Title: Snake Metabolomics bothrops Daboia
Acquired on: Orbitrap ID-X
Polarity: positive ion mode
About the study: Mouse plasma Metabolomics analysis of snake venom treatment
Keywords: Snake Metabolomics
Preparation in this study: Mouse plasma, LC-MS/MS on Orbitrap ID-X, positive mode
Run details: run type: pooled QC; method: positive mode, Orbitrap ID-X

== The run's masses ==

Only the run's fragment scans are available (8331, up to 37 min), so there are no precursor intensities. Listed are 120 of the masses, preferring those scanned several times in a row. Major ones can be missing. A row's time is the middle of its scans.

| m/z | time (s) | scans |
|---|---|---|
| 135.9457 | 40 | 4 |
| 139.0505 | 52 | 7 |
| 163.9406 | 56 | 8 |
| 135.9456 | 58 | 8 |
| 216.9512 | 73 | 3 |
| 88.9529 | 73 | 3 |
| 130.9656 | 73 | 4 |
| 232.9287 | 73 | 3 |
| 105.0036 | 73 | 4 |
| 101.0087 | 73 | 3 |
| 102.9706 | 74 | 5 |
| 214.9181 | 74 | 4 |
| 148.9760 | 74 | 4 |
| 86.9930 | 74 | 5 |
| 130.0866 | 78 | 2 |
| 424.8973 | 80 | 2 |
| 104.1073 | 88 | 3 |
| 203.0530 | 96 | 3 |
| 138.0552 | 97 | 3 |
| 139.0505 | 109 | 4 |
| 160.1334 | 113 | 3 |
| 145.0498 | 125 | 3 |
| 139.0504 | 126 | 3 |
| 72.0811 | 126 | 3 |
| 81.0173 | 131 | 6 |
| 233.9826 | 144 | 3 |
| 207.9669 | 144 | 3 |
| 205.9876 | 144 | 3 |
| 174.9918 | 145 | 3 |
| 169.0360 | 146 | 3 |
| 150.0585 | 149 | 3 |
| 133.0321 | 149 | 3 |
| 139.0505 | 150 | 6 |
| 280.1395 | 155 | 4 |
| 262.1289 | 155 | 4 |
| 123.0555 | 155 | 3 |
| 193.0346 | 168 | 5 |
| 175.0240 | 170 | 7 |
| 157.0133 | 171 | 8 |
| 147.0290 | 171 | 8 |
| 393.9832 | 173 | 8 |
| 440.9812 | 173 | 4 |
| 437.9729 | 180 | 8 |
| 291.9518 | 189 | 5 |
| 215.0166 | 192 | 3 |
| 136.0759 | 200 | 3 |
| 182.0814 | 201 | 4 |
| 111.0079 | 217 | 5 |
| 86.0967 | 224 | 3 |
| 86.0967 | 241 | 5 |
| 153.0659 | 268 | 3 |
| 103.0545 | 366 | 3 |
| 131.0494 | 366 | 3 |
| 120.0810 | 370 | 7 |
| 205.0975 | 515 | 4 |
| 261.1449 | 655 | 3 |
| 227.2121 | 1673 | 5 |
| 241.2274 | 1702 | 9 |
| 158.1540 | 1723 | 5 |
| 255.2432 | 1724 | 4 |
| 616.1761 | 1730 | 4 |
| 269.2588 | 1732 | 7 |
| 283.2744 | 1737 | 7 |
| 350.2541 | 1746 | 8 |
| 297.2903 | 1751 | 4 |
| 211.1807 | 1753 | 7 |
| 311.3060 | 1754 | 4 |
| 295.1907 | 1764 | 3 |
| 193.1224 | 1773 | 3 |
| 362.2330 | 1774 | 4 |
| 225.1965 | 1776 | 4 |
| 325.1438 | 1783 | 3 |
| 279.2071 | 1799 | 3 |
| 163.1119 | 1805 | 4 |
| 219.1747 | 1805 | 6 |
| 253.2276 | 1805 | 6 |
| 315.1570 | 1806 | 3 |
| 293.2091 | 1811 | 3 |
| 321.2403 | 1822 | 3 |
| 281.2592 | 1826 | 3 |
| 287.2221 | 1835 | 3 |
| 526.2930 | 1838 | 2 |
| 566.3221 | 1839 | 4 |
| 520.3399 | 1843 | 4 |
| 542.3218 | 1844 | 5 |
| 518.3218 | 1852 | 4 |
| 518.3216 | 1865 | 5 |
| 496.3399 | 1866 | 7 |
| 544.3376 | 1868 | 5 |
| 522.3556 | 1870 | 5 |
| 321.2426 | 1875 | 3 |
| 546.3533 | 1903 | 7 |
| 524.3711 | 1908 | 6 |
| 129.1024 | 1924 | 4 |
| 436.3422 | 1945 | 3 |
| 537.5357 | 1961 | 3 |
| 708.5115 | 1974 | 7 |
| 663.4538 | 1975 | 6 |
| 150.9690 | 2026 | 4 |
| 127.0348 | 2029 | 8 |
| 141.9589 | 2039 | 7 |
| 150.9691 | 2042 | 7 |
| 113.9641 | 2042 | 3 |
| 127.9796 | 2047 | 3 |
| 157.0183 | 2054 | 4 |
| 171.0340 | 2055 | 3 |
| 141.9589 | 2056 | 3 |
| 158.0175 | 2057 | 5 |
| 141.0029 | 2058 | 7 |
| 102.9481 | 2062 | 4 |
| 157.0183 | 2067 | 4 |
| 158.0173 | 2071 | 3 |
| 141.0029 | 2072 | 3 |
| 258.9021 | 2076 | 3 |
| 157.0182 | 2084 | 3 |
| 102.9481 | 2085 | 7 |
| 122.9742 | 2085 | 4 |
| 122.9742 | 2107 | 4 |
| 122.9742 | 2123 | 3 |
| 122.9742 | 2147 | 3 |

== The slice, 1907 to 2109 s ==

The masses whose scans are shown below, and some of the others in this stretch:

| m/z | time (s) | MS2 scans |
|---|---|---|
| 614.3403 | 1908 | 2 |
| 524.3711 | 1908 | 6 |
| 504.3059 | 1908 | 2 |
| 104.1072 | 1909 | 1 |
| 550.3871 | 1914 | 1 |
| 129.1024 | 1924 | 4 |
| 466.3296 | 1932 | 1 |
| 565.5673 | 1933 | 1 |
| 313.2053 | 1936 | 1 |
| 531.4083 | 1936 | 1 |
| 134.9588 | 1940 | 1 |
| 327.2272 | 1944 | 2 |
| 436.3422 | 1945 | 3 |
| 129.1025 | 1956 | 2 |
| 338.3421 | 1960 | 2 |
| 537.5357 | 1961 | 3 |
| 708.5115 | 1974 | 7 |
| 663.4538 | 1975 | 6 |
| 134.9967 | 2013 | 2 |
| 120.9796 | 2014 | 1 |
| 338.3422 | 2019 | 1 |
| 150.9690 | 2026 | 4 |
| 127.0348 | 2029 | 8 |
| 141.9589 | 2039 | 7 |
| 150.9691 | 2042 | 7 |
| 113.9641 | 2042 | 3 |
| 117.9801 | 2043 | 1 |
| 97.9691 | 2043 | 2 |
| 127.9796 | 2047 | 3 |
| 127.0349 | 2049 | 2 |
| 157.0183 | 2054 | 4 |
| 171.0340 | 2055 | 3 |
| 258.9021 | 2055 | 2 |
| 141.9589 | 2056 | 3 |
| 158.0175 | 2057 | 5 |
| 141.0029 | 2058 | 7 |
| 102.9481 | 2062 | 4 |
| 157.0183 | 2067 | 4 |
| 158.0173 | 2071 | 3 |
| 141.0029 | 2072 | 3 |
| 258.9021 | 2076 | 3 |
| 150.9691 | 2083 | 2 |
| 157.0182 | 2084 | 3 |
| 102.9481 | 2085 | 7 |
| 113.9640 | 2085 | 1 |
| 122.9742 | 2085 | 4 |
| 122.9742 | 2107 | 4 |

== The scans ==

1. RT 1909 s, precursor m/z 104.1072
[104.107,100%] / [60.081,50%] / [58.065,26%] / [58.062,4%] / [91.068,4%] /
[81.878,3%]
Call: The ion is C5H14NO+. Class: Organonitrogen compounds. May be an in-source fragment.
Peaks: 104.107 C5H14NO+ (precursor) | 60.081 C3H10N+ (C2H4O lost) | 58.065 C3H8N+ (C2H6O lost)

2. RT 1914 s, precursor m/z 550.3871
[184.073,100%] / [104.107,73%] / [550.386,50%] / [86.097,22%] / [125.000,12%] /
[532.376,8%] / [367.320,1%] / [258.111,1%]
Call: [M+H]+ of LPC 20:1, C28H56NO7P (rule-based lipid annotation).
Peaks: 550.386 C28H57NO7P+ (precursor) | 532.376 C28H55NO6P+ (H2O lost) | 184.073 C5H15NO4P+ | 125.000 C2H6O4P+ | 104.107 C5H14NO+ | 86.097 C5H12N+

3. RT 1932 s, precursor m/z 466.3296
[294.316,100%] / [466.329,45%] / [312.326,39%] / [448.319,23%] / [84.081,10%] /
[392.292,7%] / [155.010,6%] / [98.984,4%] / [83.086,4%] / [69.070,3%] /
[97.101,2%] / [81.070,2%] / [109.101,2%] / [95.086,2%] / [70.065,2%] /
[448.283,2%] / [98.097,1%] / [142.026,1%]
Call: Ion C23H49NO6P+, likely [M+H]+ of C23H48NO6P; structure open. Class: Glycerophospholipids.
Peaks: 466.329 C23H49NO6P+ (precursor) | 448.319 C23H47NO5P+ (H2O lost) | 392.292 C20H43NO4P+ (C3H6O2 lost) | 312.326 C20H42NO+ | 294.316 C20H40N+ | 155.010 C3H8O5P+ | 84.081 C5H10N+

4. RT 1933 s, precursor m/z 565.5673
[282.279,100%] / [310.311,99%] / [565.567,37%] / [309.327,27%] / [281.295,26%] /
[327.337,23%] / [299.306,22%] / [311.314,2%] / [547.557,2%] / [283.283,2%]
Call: [M+H]+ of C36H72N2O2; probably N-[2-(hexadecanoylamino)ethyl]octadecanamide, CCCCCCCCCCCCCCCCCC(=O)NCCNC(=O)CCCCCCCCCCCCCCC or a near isomer. Class: Fatty Acyls.
Peaks: 565.567 C36H73N2O2+ (precursor) | 327.337 C20H43N2O+ | 310.311 C20H40NO+ | 309.327 C20H41N2+ | 299.306 C18H39N2O+ | 282.279 C18H36NO+ | 281.295 C18H37N2+

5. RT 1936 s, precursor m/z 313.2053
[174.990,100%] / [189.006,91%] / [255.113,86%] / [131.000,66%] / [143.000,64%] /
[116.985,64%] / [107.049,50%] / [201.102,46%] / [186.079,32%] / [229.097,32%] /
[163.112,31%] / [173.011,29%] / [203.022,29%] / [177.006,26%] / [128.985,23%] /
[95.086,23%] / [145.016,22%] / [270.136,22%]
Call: Unassigned.

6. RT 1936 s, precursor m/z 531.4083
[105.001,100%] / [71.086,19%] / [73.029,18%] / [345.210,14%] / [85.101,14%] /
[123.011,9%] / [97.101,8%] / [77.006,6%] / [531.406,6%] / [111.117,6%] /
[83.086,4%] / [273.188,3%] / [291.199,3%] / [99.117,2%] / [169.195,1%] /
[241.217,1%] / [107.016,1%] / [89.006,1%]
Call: C30H58O5S, [M+H]+: CCCCCCCCCCCCOC(=O)CCSCCC(=O)OCCCCCCC(O)CCCCC or an isomer (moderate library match). Branching and double-bond position are not determined by this spectrum. Belongs to Organic acids and derivatives > Carboxylic acids and derivatives.
Peaks: 531.406 C30H59O5S+ (precursor) | 345.210 C18H33O4S+ | 291.199 C15H31O3S+ | 273.188 C15H29O2S+ | 241.217 C15H29O2+ | 169.195 C12H25+ | 123.011 C3H7O3S+ | 111.117 C8H15+ | 105.001 C3H5O2S+ | 99.117 C7H15+ | 97.101 C7H13+ | 89.006 C3H5OS+ | 85.101 C6H13+ | 83.086 C6H11+ | 77.006 C2H5OS+ | 73.029 C3H5O2+ | 71.086 C5H11+

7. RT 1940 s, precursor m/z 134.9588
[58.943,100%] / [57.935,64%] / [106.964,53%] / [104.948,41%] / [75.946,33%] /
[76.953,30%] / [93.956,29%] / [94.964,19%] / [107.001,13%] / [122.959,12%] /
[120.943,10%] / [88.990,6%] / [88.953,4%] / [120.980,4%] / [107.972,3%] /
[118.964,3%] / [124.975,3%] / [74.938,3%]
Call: Likely inorganic or metal-containing ion.

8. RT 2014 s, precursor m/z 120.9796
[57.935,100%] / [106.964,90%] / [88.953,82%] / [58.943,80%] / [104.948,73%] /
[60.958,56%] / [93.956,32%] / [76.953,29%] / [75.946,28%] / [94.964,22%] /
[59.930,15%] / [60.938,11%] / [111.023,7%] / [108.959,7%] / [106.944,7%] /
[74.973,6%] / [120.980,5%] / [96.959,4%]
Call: Likely inorganic or metal-containing ion.

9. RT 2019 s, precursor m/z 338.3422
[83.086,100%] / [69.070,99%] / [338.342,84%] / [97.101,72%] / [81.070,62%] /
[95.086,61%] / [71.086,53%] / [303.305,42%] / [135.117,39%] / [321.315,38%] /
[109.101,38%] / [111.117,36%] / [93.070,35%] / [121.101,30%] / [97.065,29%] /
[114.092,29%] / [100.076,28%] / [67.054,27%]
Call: FA 22:1 amide, C22H43NO, [M+H]+ (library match). Double-bond position and branching are not determined. (fatty acid amide).
Peaks: 338.342 C22H44NO+ (precursor) | 321.315 C22H41O+ (NH3 lost) | 303.305 C22H39+ (H2O + NH3 lost) | 135.117 C10H15+ | 121.101 C9H13+ | 114.092 C6H12NO+ | 111.117 C8H15+ | 109.101 C8H13+ | 100.076 C5H10NO+ | 97.101 C7H13+ | 97.065 C6H9O+ | 95.086 C7H11+ | 93.070 C7H9+ | 83.086 C6H11+ | 81.070 C6H9+ | 71.086 C5H11+ | 69.070 C5H9+ | 67.054 C5H7+

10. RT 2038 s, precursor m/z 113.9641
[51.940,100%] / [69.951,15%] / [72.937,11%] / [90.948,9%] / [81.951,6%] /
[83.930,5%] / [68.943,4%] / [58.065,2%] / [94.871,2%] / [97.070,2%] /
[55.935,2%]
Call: Likely inorganic or metal-containing ion.

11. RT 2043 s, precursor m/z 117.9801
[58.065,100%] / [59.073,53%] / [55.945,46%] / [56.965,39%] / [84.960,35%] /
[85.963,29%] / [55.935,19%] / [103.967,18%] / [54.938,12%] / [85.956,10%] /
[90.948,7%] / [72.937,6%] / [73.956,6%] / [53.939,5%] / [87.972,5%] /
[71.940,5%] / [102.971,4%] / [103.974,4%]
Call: Likely inorganic or metal-containing ion.

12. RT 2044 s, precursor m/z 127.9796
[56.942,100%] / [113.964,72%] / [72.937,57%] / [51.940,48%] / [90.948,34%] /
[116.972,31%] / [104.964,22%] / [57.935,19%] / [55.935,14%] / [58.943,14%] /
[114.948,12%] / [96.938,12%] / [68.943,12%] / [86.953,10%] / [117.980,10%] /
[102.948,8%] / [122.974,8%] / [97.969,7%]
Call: Likely inorganic or metal-containing ion.

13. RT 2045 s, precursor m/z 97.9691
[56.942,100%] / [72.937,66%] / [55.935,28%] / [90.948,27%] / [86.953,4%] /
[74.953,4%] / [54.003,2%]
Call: Likely inorganic or metal-containing ion.

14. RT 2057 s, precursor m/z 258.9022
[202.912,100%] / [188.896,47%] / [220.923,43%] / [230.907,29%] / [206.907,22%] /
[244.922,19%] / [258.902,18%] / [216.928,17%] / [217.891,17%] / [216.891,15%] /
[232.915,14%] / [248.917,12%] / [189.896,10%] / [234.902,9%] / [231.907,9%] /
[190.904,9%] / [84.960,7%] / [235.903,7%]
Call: Likely inorganic or metal-containing ion.

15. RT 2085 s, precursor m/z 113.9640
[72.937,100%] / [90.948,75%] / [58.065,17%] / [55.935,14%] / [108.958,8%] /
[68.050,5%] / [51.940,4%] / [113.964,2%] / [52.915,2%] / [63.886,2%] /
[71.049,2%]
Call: Likely iron adduct ion: FeC2H4NO+.

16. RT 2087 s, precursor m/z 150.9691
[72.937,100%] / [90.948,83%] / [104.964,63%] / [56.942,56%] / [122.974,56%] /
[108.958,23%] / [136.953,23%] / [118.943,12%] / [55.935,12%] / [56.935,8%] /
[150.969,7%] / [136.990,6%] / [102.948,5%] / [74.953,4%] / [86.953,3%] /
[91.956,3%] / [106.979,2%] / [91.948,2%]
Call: Likely inorganic or metal-containing ion.

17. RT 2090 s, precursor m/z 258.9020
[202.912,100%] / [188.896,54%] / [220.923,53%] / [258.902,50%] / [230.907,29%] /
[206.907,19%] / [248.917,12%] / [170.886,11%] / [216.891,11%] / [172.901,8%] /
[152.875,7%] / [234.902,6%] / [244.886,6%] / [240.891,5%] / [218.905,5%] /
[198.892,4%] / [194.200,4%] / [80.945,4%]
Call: Likely inorganic or metal-containing ion.

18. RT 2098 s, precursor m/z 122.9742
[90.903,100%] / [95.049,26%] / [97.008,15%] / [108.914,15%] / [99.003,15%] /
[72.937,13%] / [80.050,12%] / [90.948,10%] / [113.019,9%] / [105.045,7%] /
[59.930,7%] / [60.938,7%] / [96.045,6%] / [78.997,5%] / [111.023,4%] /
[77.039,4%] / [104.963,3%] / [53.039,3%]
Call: Mass differences fit CH4O to 90.948.

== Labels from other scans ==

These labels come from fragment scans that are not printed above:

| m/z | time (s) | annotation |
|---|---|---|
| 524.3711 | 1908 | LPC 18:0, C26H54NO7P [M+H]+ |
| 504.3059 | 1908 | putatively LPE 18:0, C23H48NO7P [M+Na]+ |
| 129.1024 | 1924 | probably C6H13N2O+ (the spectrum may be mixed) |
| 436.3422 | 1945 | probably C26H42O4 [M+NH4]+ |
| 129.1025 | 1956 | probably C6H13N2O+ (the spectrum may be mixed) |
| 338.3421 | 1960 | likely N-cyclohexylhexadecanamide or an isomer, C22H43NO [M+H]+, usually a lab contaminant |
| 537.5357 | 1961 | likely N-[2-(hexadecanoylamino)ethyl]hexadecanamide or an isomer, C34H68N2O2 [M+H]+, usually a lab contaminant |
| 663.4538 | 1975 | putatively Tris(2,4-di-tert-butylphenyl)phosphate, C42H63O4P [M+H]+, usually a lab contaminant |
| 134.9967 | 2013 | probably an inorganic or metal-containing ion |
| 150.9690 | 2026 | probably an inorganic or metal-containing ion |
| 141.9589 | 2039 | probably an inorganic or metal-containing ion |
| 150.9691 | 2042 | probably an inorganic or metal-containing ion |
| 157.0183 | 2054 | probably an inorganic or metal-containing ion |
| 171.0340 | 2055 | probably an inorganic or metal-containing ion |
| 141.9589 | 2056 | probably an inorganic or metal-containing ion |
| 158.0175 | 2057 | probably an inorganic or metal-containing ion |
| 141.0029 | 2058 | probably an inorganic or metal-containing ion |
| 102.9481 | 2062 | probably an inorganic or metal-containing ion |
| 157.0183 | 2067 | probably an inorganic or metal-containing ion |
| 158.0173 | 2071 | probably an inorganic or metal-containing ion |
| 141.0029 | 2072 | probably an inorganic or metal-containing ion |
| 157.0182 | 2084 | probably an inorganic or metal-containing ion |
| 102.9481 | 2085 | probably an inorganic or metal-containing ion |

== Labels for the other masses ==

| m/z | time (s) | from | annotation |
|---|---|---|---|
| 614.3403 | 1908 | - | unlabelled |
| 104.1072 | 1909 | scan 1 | C5H14NO+ |
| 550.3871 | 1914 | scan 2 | LPC 20:1, C28H56NO7P [M+H]+ |
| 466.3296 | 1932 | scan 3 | probably C23H48NO6P [M+H]+ |
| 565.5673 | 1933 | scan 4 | likely N-[2-(hexadecanoylamino)ethyl]octadecanamide or an isomer, C36H72N2O2 [M+H]+, usually a lab contaminant |
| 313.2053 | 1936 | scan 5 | unlabelled |
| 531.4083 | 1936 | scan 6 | tentatively CCCCCCCCCCCCOC(=O)CCSCCC(=O)OCCCCCCC(O)CCCCC or an isomer, C30H58O5S [M+H]+, usually a lab contaminant |
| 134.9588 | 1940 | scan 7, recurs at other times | probably an inorganic or metal-containing ion (perhaps background, or a peak's tail) |
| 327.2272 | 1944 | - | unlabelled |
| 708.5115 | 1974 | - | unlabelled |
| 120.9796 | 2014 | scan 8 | probably an inorganic or metal-containing ion |
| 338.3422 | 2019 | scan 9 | putatively FA 22:1 amide, C22H43NO [M+H]+, usually a lab contaminant |
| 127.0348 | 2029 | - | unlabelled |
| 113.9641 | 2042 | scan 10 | probably an inorganic or metal-containing ion |
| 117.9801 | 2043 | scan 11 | probably an inorganic or metal-containing ion |
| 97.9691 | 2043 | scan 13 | probably an inorganic or metal-containing ion |
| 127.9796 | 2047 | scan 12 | probably an inorganic or metal-containing ion |
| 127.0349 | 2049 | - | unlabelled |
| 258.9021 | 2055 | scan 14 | probably an inorganic or metal-containing ion |
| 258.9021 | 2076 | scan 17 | probably an inorganic or metal-containing ion |
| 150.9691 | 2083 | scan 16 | probably an inorganic or metal-containing ion |
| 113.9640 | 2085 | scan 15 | probably an iron adduct ion |
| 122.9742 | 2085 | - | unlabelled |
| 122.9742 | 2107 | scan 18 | unlabelled |